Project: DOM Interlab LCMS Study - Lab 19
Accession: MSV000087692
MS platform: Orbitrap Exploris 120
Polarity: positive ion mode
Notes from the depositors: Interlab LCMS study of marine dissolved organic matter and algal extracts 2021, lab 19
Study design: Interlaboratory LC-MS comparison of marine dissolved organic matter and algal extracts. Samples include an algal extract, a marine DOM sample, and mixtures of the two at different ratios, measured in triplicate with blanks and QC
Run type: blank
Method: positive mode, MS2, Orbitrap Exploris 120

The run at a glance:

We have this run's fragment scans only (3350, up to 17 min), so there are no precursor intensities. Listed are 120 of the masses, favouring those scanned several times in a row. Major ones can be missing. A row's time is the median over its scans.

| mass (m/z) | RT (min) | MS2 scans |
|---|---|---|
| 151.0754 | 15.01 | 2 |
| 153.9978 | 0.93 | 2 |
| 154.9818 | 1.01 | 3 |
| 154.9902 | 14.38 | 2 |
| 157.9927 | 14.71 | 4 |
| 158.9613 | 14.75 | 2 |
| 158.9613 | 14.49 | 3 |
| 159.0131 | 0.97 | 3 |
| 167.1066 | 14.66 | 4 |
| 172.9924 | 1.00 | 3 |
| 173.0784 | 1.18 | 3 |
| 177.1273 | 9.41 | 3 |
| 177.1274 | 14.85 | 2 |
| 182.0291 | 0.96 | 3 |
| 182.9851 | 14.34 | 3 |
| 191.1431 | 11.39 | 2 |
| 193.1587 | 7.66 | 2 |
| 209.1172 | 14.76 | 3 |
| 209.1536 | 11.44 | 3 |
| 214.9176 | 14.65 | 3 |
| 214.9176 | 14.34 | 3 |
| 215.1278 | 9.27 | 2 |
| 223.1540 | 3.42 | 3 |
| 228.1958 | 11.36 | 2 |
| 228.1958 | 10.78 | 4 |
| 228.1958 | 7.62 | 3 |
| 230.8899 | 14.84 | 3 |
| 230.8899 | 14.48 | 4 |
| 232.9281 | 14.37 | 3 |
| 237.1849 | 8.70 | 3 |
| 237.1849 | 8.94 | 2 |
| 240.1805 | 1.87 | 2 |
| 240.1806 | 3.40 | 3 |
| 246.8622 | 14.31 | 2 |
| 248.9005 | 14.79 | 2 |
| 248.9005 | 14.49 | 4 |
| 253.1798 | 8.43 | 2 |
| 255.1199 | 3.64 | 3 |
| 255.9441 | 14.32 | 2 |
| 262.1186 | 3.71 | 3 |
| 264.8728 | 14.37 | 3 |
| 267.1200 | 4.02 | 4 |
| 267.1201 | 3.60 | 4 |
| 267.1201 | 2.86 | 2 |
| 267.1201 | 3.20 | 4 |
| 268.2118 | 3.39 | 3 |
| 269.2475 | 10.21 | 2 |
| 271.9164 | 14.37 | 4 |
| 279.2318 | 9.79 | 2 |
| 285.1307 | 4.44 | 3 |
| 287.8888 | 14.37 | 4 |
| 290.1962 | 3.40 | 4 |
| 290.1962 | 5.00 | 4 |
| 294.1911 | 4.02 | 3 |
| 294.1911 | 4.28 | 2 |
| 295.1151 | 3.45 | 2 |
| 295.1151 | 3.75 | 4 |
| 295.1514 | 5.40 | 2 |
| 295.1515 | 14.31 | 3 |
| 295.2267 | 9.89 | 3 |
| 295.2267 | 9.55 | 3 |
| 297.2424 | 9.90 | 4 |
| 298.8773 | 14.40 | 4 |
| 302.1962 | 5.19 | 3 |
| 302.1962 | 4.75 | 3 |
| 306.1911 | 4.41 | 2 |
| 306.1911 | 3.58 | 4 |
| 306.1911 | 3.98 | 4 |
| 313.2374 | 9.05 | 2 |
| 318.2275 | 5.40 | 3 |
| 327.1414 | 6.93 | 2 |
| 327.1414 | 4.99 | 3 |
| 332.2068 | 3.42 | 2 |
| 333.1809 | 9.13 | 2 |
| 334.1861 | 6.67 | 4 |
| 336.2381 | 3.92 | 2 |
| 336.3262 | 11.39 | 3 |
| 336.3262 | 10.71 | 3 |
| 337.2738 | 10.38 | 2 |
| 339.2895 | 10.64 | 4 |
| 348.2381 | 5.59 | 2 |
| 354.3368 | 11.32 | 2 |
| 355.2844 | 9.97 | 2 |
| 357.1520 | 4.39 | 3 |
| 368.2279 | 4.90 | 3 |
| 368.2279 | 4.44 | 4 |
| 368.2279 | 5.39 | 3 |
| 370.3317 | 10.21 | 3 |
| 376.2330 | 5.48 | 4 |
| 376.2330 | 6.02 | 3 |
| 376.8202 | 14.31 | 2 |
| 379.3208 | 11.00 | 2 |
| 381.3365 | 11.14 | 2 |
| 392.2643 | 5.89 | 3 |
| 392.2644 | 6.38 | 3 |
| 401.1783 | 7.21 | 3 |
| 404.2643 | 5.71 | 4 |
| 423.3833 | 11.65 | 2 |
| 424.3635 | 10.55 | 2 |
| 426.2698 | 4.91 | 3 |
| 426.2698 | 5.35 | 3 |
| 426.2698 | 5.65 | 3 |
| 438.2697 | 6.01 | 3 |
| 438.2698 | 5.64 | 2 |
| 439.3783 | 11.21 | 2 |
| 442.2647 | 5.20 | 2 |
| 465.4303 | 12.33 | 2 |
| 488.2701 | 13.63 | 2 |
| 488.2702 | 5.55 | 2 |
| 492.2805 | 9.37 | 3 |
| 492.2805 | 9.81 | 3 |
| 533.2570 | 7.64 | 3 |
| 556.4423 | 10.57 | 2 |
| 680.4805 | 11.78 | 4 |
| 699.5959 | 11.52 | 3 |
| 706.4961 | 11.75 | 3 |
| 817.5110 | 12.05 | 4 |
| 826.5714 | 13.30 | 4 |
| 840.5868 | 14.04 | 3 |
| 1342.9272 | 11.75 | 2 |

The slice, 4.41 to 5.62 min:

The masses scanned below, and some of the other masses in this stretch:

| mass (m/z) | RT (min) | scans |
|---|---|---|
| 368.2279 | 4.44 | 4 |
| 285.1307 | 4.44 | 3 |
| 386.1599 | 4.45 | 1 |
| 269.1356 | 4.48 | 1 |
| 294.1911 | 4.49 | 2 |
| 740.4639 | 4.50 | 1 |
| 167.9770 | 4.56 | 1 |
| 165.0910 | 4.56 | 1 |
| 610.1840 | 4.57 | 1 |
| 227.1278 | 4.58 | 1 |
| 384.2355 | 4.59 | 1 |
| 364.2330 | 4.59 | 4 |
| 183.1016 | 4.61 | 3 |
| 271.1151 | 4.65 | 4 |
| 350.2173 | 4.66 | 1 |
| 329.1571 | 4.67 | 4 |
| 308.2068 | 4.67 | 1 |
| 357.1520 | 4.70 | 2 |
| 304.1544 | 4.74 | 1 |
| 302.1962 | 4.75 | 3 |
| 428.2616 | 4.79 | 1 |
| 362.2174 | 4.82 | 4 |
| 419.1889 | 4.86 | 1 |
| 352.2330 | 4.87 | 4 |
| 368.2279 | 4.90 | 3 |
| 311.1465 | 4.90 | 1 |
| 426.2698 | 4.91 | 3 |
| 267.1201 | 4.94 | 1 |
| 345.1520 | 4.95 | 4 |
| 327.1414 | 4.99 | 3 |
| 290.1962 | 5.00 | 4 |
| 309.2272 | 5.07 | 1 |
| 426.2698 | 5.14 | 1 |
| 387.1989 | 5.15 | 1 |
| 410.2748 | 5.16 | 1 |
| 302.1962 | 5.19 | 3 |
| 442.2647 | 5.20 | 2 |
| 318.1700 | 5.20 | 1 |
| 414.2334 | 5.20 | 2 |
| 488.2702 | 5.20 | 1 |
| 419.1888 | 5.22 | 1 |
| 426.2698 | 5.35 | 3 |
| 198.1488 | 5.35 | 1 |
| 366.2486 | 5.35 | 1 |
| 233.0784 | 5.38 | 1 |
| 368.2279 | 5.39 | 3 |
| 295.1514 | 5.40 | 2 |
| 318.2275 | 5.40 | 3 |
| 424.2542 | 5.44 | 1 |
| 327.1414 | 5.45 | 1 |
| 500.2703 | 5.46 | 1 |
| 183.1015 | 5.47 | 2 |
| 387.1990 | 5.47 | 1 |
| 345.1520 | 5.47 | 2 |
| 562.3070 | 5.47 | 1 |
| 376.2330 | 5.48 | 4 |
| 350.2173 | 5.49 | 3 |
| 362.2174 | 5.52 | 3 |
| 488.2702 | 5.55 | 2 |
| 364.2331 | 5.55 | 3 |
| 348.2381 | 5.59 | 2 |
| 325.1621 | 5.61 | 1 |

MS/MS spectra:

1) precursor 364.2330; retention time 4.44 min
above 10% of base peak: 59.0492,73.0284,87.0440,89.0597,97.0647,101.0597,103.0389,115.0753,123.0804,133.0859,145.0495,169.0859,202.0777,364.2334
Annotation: Fragments with one fitting formula: 145.0495 C6H9O4+, 133.0859 C6H13O3+, 115.0753 C6H11O2+, 103.0389 C4H7O3+, 101.0597 C5H9O2+, 97.0647 C6H9O+, 89.0597 C4H9O2+, 87.0440 C4H7O2+, 73.0284 C3H5O2+, 59.0492 C3H7O+. Often a marker: 133.0859 (polyethylene glycol unit), 89.0597 (polyethylene glycol unit); isomers are possible. No confident formula. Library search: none.

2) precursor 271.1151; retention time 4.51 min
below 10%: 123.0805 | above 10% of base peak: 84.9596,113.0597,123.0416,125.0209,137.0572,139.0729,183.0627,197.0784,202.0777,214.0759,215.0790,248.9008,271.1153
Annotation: Ion C11H20NaO6+, likely [M+Na]+ of C11H20O6; structure open.
Peak formulas, by exact mass:
  113.0597 = C6H9O2+
  123.0416 = C5H8NaO2+
  125.0209 = C4H6NaO3+
  137.0572 = C6H10NaO2+
  139.0729 = C6H12NaO2+
  183.0627 = C7H12NaO4+ (C4H8O2 lost)
  197.0784 = C8H14NaO4+ (C3H6O2 lost)
  271.1153 = C11H20NaO6+ (precursor)

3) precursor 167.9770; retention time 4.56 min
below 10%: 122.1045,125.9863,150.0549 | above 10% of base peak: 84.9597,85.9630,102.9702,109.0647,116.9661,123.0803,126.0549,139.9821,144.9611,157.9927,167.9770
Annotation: Precursor loses CO to 139.9821. No confident formula. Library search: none.

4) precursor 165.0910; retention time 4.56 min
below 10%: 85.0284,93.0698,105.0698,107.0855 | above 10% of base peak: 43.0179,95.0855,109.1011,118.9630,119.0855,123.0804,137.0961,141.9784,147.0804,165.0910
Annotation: The ion is C10H13O2+.
Peak formulas, by exact mass:
  43.0179 = C2H3O+
  85.0284 = C4H5O2+ (C6H8 lost)
  93.0698 = C7H9+ (C3H4O2 lost)
  95.0855 = C7H11+ (C3H2O2 lost)
  105.0698 = C8H9+ (C2H4O2 lost)
  107.0855 = C8H11+ (C2H2O2 lost)
  109.1011 = C8H13+ (C2O2 lost)
  119.0855 = C9H11+ (CH2O2 lost)
  147.0804 = C10H11O+ (H2O lost)
  165.0910 = C10H13O2+ (precursor)

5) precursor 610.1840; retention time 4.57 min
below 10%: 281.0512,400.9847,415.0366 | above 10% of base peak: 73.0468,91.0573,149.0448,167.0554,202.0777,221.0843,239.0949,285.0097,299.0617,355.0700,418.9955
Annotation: Likely siloxane background ion.

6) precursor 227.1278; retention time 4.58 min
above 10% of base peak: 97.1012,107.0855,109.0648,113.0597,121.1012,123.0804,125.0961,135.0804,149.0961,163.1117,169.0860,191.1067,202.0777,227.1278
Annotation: Ion C12H19O4+, likely [M+H]+ of C12H18O4; structure open.
Peak formulas, by exact mass:
  97.1012 = C7H13+
  107.0855 = C8H11+
  109.0648 = C7H9O+
  113.0597 = C6H9O2+
  135.0804 = C9H11O+ (C3H8O3 lost)
  149.0961 = C10H13O+ (C2H6O3 lost)
  163.1117 = C11H15O+ (CH2O2 + H2O lost)
  169.0860 = C9H13O3+ (C3H6O lost)
  191.1067 = C12H15O2+ (2 H2O lost)
  227.1278 = C12H19O4+ (precursor)

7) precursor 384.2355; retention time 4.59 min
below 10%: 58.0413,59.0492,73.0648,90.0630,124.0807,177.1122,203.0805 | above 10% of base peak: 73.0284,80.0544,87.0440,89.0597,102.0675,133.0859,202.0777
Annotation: Fragments with one fitting formula: 133.0859 C6H13O3+, 89.0597 C4H9O2+, 87.0440 C4H7O2+, 73.0284 C3H5O2+, 59.0492 C3H7O+. Often a marker: 133.0859 (polyethylene glycol unit), 89.0597 (polyethylene glycol unit); isomers are possible. No confident formula. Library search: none.

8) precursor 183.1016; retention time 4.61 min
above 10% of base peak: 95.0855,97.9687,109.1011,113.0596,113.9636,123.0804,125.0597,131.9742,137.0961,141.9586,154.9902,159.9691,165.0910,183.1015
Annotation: Ion C10H15O3+, likely [M+H]+ of C10H14O3; structure open.
Peak formulas, by exact mass:
  95.0855 = C7H11+ (C3H4O3 lost)
  109.1011 = C8H13+ (C2H2O3 lost)
  113.0596 = C6H9O2+ (C4H6O lost)
  125.0597 = C7H9O2+ (C3H6O lost)
  165.0910 = C10H13O2+ (H2O lost)
  183.1015 = C10H15O3+ (precursor)

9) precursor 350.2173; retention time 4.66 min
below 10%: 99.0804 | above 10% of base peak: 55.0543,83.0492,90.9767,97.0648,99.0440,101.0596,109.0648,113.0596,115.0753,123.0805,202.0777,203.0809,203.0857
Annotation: Ion C16H32NO7+, likely [M+NH4]+ of C16H28O7; structure open.
Peak formulas, by exact mass:
  55.0543 = C4H7+
  83.0492 = C5H7O+
  97.0648 = C6H9O+
  99.0440 = C5H7O2+
  99.0804 = C6H11O+
  101.0596 = C5H9O2+
  109.0648 = C7H9O+
  113.0596 = C6H9O2+
  115.0753 = C6H11O2+

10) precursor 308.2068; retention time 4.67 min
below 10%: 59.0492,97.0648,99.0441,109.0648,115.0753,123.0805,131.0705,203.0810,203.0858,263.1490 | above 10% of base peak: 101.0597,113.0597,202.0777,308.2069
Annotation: Ion C14H30NO6+, likely [M+NH4]+ of C14H26O6; structure open. Another ion of the same compound would help confirm this.
Peak formulas, by exact mass:
  59.0492 = C3H7O+
  97.0648 = C6H9O+
  99.0441 = C5H7O2+
  101.0597 = C5H9O2+
  109.0648 = C7H9O+
  113.0597 = C6H9O2+
  115.0753 = C6H11O2+
  263.1490 = C12H23O6+ (C2H7N lost)
  308.2069 = C14H30NO6+ (precursor)

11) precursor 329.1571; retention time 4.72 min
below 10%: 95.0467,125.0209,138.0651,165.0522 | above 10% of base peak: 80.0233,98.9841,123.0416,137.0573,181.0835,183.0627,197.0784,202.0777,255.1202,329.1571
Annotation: Ion C14H26NaO7+, likely [M+Na]+ of C14H26O7; structure open.
Peak formulas, by exact mass:
  95.0467 = C4H8NaO+
  123.0416 = C5H8NaO2+
  125.0209 = C4H6NaO3+
  137.0573 = C6H10NaO2+
  165.0522 = C7H10NaO3+
  181.0835 = C8H14NaO3+
  183.0627 = C7H12NaO4+
  197.0784 = C8H14NaO4+
  255.1202 = C11H20NaO5+ (C3H6O2 lost)
  329.1571 = C14H26NaO7+ (precursor)

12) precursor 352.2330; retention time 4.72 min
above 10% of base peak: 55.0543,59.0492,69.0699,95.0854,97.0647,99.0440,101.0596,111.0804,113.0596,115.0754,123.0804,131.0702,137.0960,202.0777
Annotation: Ion C16H34NO7+, likely [M+NH4]+ of C16H30O7; structure open. Class: Organooxygen compounds.
Peak formulas, by exact mass:
  55.0543 = C4H7+
  59.0492 = C3H7O+
  69.0699 = C5H9+
  95.0854 = C7H11+
  97.0647 = C6H9O+
  99.0440 = C5H7O2+
  101.0596 = C5H9O2+
  111.0804 = C7H11O+
  113.0596 = C6H9O2+
  115.0754 = C6H11O2+
  131.0702 = C6H11O3+

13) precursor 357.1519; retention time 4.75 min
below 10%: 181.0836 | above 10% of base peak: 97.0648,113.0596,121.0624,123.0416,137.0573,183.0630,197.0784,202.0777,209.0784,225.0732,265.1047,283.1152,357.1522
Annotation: Ion C15H26NaO8+, likely [M+Na]+ of C15H26O8; structure open.
Peak formulas, by exact mass:
  97.0648 = C6H9O+
  113.0596 = C6H9O2+
  121.0624 = C6H10NaO+
  123.0416 = C5H8NaO2+
  137.0573 = C6H10NaO2+
  181.0836 = C8H14NaO3+
  183.0630 = C7H12NaO4+
  197.0784 = C8H14NaO4+
  209.0784 = C9H14NaO4+
  225.0732 = C9H14NaO5+
  265.1047 = C12H18NaO5+ (C3H8O3 lost)
  283.1152 = C12H20NaO6+ (C3H6O2 lost)
  357.1522 = C15H26NaO8+ (precursor)

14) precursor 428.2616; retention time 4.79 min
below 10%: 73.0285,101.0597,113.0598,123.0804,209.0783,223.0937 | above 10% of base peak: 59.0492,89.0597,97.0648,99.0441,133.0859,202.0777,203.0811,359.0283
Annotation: Fragments with one fitting formula: 133.0859 C6H13O3+, 113.0598 C6H9O2+, 101.0597 C5H9O2+, 99.0441 C5H7O2+, 97.0648 C6H9O+, 89.0597 C4H9O2+, 73.0285 C3H5O2+, 59.0492 C3H7O+. Often a marker: 133.0859 (polyethylene glycol unit), 89.0597 (polyethylene glycol unit); isomers are possible. Formula candidates: C20H39NNaO7+ 0.09. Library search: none.

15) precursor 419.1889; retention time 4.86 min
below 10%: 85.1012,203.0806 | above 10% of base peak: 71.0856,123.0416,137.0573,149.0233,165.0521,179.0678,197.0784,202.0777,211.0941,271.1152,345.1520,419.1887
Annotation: Fragments with one fitting formula: 85.1012 C6H13+, 71.0856 C5H11+. Formula candidates: C17H32NaO10+ 0.42. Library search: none.

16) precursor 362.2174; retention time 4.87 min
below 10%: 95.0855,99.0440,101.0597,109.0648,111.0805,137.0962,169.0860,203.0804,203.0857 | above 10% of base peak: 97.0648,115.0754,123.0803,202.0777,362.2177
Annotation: Best ion formula, uncertain: C17H32NO7+. Another ion of the same compound would help confirm this. Much of the strong signal is not assigned to this ion.

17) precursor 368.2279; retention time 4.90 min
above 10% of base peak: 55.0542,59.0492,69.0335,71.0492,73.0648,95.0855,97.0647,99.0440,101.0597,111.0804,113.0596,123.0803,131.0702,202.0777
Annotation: Ion C16H34NO8+, likely [M+NH4]+ of C16H30O8; structure open.
Peak formulas, by exact mass:
  55.0542 = C4H7+
  59.0492 = C3H7O+
  69.0335 = C4H5O+
  71.0492 = C4H7O+
  73.0648 = C4H9O+
  95.0855 = C7H11+
  97.0647 = C6H9O+
  99.0440 = C5H7O2+
  101.0597 = C5H9O2+
  111.0804 = C7H11O+
  113.0596 = C6H9O2+
  131.0702 = C6H11O3+

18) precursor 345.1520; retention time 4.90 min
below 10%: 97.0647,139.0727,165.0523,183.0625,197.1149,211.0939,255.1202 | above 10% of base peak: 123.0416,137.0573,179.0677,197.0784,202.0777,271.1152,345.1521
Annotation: Ion C14H26NaO8+, likely [M+Na]+ of C14H26O8; structure open.
Peak formulas, by exact mass:
  97.0647 = C6H9O+
  123.0416 = C5H8NaO2+
  137.0573 = C6H10NaO2+
  139.0727 = C6H12NaO2+
  165.0523 = C7H10NaO3+
  179.0677 = C8H12NaO3+
  183.0625 = C7H12NaO4+
  197.0784 = C8H14NaO4+
  197.1149 = C9H18NaO3+
  211.0939 = C9H16NaO4+
  255.1202 = C11H20NaO5+ (C3H6O3 lost)
  271.1152 = C11H20NaO6+ (C3H6O2 lost)
  345.1521 = C14H26NaO8+ (precursor)

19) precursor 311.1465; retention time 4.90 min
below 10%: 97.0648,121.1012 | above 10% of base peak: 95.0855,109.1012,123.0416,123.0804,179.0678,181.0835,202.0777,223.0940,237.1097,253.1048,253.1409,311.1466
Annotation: Best ion formula, uncertain: C14H24NaO6+.
Peak formulas, by exact mass:
  95.0855 = C7H11+
  97.0648 = C6H9O+
  109.1012 = C8H13+
  123.0416 = C5H8NaO2+
  179.0678 = C8H12NaO3+
  181.0835 = C8H14NaO3+
  223.0940 = C10H16NaO4+ (C4H8O2 lost)
  237.1097 = C11H18NaO4+ (C3H6O2 lost)
  253.1048 = C11H18NaO5+ (C3H6O lost)
  253.1409 = C12H22NaO4+ (C2H2O2 lost)
  311.1466 = C14H24NaO6+ (precursor)

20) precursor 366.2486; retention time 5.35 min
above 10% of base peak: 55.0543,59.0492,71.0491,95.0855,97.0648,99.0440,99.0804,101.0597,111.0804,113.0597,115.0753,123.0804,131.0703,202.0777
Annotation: Ion C17H36NO7+, likely [M+NH4]+ of C17H32O7; structure open.
Peak formulas, by exact mass:
  55.0543 = C4H7+
  59.0492 = C3H7O+
  71.0491 = C4H7O+
  95.0855 = C7H11+
  97.0648 = C6H9O+
  99.0440 = C5H7O2+
  99.0804 = C6H11O+
  101.0597 = C5H9O2+
  111.0804 = C7H11O+
  113.0597 = C6H9O2+
  115.0753 = C6H11O2+
  131.0703 = C6H11O3+

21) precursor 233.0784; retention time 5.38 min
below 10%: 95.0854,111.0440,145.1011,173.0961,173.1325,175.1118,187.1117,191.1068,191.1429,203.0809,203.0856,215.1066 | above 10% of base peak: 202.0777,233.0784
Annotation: Best ion formula, uncertain: C11H14NaO4+. This scan alone may not settle the call.

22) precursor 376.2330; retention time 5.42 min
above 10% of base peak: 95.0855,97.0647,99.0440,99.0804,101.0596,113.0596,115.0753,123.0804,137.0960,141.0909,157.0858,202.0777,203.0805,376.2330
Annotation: Ion C18H34NO7+, likely [M+NH4]+ of C18H30O7; structure open.
Peak formulas, by exact mass:
  95.0855 = C7H11+
  97.0647 = C6H9O+
  99.0440 = C5H7O2+
  99.0804 = C6H11O+
  101.0596 = C5H9O2+
  113.0596 = C6H9O2+
  115.0753 = C6H11O2+
  141.0909 = C8H13O2+
  157.0858 = C8H13O3+
  376.2330 = C18H34NO7+ (precursor)

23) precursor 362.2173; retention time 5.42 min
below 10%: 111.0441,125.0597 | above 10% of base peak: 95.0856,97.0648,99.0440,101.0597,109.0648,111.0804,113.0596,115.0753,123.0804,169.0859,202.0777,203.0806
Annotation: Best ion formula, uncertain: C17H32NO7+. Another ion of the same compound would help confirm this.
Peak formulas, by exact mass:
  95.0856 = C7H11+
  97.0648 = C6H9O+
  99.0440 = C5H7O2+
  101.0597 = C5H9O2+
  109.0648 = C7H9O+
  111.0441 = C6H7O2+
  111.0804 = C7H11O+
  113.0596 = C6H9O2+
  115.0753 = C6H11O2+
  125.0597 = C7H9O2+
  169.0859 = C9H13O3+

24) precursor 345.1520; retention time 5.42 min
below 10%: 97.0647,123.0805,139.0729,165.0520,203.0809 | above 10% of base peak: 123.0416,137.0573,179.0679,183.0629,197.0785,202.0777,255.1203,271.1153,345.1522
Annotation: Ion C14H26NaO8+, likely [M+Na]+ of C14H26O8; structure open.
Peak formulas, by exact mass:
  97.0647 = C6H9O+
  123.0416 = C5H8NaO2+
  137.0573 = C6H10NaO2+
  139.0729 = C6H12NaO2+
  165.0520 = C7H10NaO3+
  179.0679 = C8H12NaO3+
  183.0629 = C7H12NaO4+
  197.0785 = C8H14NaO4+
  255.1203 = C11H20NaO5+ (C3H6O3 lost)
  271.1153 = C11H20NaO6+ (C3H6O2 lost)
  345.1522 = C14H26NaO8+ (precursor)

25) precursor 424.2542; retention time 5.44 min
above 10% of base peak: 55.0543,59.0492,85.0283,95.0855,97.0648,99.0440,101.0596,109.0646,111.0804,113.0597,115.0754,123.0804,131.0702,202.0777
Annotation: Fragments with one fitting formula: 131.0702 C6H11O3+, 115.0754 C6H11O2+, 113.0597 C6H9O2+, 111.0804 C7H11O+, 109.0646 C7H9O+, 101.0596 C5H9O2+, 99.0440 C5H7O2+, 97.0648 C6H9O+, 95.0855 C7H11+, 85.0283 C4H5O2+, 59.0492 C3H7O+, 55.0543 C4H7+. No confident formula. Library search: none.

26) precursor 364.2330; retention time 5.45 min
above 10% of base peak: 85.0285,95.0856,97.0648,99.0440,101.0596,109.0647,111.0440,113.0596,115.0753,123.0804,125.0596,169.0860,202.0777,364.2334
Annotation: Best ion formula, uncertain: C17H34NO7+.
Peak formulas, by exact mass:
  85.0285 = C4H5O2+
  95.0856 = C7H11+
  97.0648 = C6H9O+
  99.0440 = C5H7O2+
  101.0596 = C5H9O2+
  109.0647 = C7H9O+
  111.0440 = C6H7O2+
  113.0596 = C6H9O2+
  115.0753 = C6H11O2+
  125.0596 = C7H9O2+
  169.0860 = C9H13O3+
  364.2334 = C17H34NO7+ (precursor)

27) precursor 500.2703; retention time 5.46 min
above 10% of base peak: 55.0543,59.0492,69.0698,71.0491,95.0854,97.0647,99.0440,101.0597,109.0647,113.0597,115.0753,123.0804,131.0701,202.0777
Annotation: Best ion formula, uncertain: C21H42NO12+. This spectrum alone may not be enough to confirm it.
Peak formulas, by exact mass:
  55.0543 = C4H7+
  59.0492 = C3H7O+
  69.0698 = C5H9+
  71.0491 = C4H7O+
  95.0854 = C7H11+
  97.0647 = C6H9O+
  99.0440 = C5H7O2+
  101.0597 = C5H9O2+
  109.0647 = C7H9O+
  113.0597 = C6H9O2+
  115.0753 = C6H11O2+
  131.0701 = C6H11O3+

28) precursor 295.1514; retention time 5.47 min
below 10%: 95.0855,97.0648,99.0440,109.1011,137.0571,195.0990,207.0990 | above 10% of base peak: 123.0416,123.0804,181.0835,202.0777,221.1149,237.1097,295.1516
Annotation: Likely magnesium adduct ion: MgC16H24O2Na+.

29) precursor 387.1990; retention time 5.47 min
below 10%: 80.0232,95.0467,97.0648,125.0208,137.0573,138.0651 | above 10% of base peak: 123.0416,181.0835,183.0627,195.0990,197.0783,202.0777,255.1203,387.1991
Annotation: Ion C17H32NaO8+, likely [M+Na]+ of C17H32O8; structure open.
Peak formulas, by exact mass:
  95.0467 = C4H8NaO+
  97.0648 = C6H9O+
  123.0416 = C5H8NaO2+
  125.0208 = C4H6NaO3+
  137.0573 = C6H10NaO2+
  181.0835 = C8H14NaO3+
  183.0627 = C7H12NaO4+
  195.0990 = C9H16NaO3+
  197.0783 = C8H14NaO4+
  255.1203 = C11H20NaO5+
  387.1991 = C17H32NaO8+ (precursor)

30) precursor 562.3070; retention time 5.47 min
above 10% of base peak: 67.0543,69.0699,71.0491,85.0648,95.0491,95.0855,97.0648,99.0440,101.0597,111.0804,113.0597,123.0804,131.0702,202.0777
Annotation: Fragments with one fitting formula: 131.0702 C6H11O3+, 113.0597 C6H9O2+, 111.0804 C7H11O+, 101.0597 C5H9O2+, 99.0440 C5H7O2+, 97.0648 C6H9O+, 95.0855 C7H11+, 95.0491 C6H7O+, 85.0648 C5H9O+, 71.0491 C4H7O+, 69.0699 C5H9+, 67.0543 C5H7+. Formula candidates: C23H48NO14+ 0.44. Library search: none.

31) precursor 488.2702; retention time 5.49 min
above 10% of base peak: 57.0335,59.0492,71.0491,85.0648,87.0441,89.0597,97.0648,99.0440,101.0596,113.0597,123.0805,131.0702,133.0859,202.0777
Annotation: Ion C20H42NO12+, likely [M+NH4]+ of C20H38O12; structure open.
Peak formulas, by exact mass:
  57.0335 = C3H5O+
  59.0492 = C3H7O+
  71.0491 = C4H7O+
  85.0648 = C5H9O+
  87.0441 = C4H7O2+
  89.0597 = C4H9O2+
  97.0648 = C6H9O+
  99.0440 = C5H7O2+
  101.0596 = C5H9O2+
  113.0597 = C6H9O2+
  131.0702 = C6H11O3+
  133.0859 = C6H13O3+

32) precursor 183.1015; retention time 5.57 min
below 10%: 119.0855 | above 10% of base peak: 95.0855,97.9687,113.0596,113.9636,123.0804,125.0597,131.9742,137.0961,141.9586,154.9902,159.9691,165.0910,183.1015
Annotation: Ion C10H15O3+, likely [M+H]+ of C10H14O3; structure open.

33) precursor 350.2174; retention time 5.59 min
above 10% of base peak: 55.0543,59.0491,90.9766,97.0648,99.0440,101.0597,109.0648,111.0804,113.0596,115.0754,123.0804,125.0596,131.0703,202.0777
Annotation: Ion C16H32NO7+, likely [M+NH4]+ of C16H28O7; structure open.
Peak formulas, by exact mass:
  55.0543 = C4H7+
  59.0491 = C3H7O+
  97.0648 = C6H9O+
  99.0440 = C5H7O2+
  101.0597 = C5H9O2+
  109.0648 = C7H9O+
  111.0804 = C7H11O+
  113.0596 = C6H9O2+
  115.0754 = C6H11O2+
  125.0596 = C7H9O2+
  131.0703 = C6H11O3+

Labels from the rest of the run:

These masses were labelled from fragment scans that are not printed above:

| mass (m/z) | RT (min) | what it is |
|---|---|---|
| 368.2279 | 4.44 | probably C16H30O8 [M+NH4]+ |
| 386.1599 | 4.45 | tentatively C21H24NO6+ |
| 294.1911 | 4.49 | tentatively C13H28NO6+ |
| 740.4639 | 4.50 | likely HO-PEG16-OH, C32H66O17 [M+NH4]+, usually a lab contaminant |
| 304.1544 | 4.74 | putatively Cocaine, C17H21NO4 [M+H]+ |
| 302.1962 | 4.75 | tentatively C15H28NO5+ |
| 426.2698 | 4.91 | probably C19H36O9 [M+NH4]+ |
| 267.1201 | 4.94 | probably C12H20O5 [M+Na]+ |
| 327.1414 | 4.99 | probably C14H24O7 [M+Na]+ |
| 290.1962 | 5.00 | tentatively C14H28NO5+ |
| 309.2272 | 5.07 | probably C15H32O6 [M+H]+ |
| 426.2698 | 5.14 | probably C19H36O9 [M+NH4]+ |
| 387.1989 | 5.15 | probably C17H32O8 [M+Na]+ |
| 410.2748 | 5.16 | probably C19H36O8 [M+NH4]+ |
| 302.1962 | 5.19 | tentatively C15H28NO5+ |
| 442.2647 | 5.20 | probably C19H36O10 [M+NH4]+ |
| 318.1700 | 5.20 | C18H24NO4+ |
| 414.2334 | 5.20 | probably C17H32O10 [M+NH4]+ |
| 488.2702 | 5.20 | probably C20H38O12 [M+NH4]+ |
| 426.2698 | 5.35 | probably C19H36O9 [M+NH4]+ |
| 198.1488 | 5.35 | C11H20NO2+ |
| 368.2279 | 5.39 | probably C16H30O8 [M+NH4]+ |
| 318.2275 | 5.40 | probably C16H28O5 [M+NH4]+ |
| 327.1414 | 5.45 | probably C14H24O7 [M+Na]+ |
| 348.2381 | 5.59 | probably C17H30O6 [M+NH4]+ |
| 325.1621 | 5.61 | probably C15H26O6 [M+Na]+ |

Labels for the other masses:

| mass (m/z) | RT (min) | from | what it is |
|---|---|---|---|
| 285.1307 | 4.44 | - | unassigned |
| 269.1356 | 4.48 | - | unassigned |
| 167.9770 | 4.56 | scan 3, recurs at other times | unassigned (perhaps background, or a peak's tail) |
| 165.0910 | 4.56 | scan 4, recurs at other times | C10H13O2+ (perhaps background, or a peak's tail) |
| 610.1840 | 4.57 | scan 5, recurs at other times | probably a siloxane background ion (perhaps background, or a peak's tail) |
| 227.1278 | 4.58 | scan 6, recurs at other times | probably C12H18O4 [M+H]+ (perhaps background, or a peak's tail) |
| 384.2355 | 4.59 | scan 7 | unassigned |
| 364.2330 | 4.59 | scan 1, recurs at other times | unassigned (perhaps background, or a peak's tail) |
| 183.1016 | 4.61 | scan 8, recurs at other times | probably C10H14O3 [M+H]+ (perhaps background, or a peak's tail) |
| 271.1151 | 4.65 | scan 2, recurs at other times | probably C11H20O6 [M+Na]+ (perhaps background, or a peak's tail) |
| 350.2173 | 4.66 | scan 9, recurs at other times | probably C16H28O7 [M+NH4]+ (perhaps background, or a peak's tail) |
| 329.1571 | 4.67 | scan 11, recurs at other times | probably C14H26O7 [M+Na]+ (perhaps background, or a peak's tail) |
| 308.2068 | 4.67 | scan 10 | probably C14H26O6 [M+NH4]+ |
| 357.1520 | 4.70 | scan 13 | probably C15H26O8 [M+Na]+ |
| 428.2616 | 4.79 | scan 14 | unassigned |
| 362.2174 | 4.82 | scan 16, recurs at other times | tentatively C17H32NO7+ (the spectrum may be mixed) (perhaps background, or a peak's tail) |
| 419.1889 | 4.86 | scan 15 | unassigned |
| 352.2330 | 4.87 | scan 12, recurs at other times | probably C16H30O7 [M+NH4]+ (perhaps background, or a peak's tail) |
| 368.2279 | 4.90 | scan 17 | probably C16H30O8 [M+NH4]+ |
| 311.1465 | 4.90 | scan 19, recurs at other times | tentatively C14H24NaO6+ (perhaps background, or a peak's tail) |
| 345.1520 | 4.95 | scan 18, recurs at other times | probably C14H26O8 [M+Na]+ (perhaps background, or a peak's tail) |
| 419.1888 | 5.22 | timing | probably [M+Na]+ of the molecule that gives 414.2334 (C17H32O10) |
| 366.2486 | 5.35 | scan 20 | probably C17H32O7 [M+NH4]+ |
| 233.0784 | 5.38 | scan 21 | tentatively C11H14NaO4+ |
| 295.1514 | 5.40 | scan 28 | probably a magnesium adduct ion |
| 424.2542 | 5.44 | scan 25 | unassigned |
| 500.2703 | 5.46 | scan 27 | tentatively C21H42NO12+ |
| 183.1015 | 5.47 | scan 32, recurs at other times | probably C10H14O3 [M+H]+ (perhaps background, or a peak's tail) |
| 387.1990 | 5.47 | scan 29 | probably C17H32O8 [M+Na]+ |
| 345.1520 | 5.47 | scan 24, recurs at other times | probably C14H26O8 [M+Na]+ (perhaps background, or a peak's tail) |
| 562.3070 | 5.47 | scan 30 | unassigned |
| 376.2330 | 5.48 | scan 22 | probably C18H30O7 [M+NH4]+ |
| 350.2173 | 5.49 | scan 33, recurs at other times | probably C16H28O7 [M+NH4]+ (perhaps background, or a peak's tail) |
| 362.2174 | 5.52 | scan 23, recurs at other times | tentatively C17H32NO7+ (perhaps background, or a peak's tail) |
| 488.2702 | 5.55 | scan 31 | probably C20H38O12 [M+NH4]+ |
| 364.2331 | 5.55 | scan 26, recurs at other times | tentatively C17H34NO7+ (perhaps background, or a peak's tail) |

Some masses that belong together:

- At 5.20 min, 2 masses probably come from one molecule, C17H32O10: 414.2334 [M+NH4]+ and 419.1888 [M+Na]+.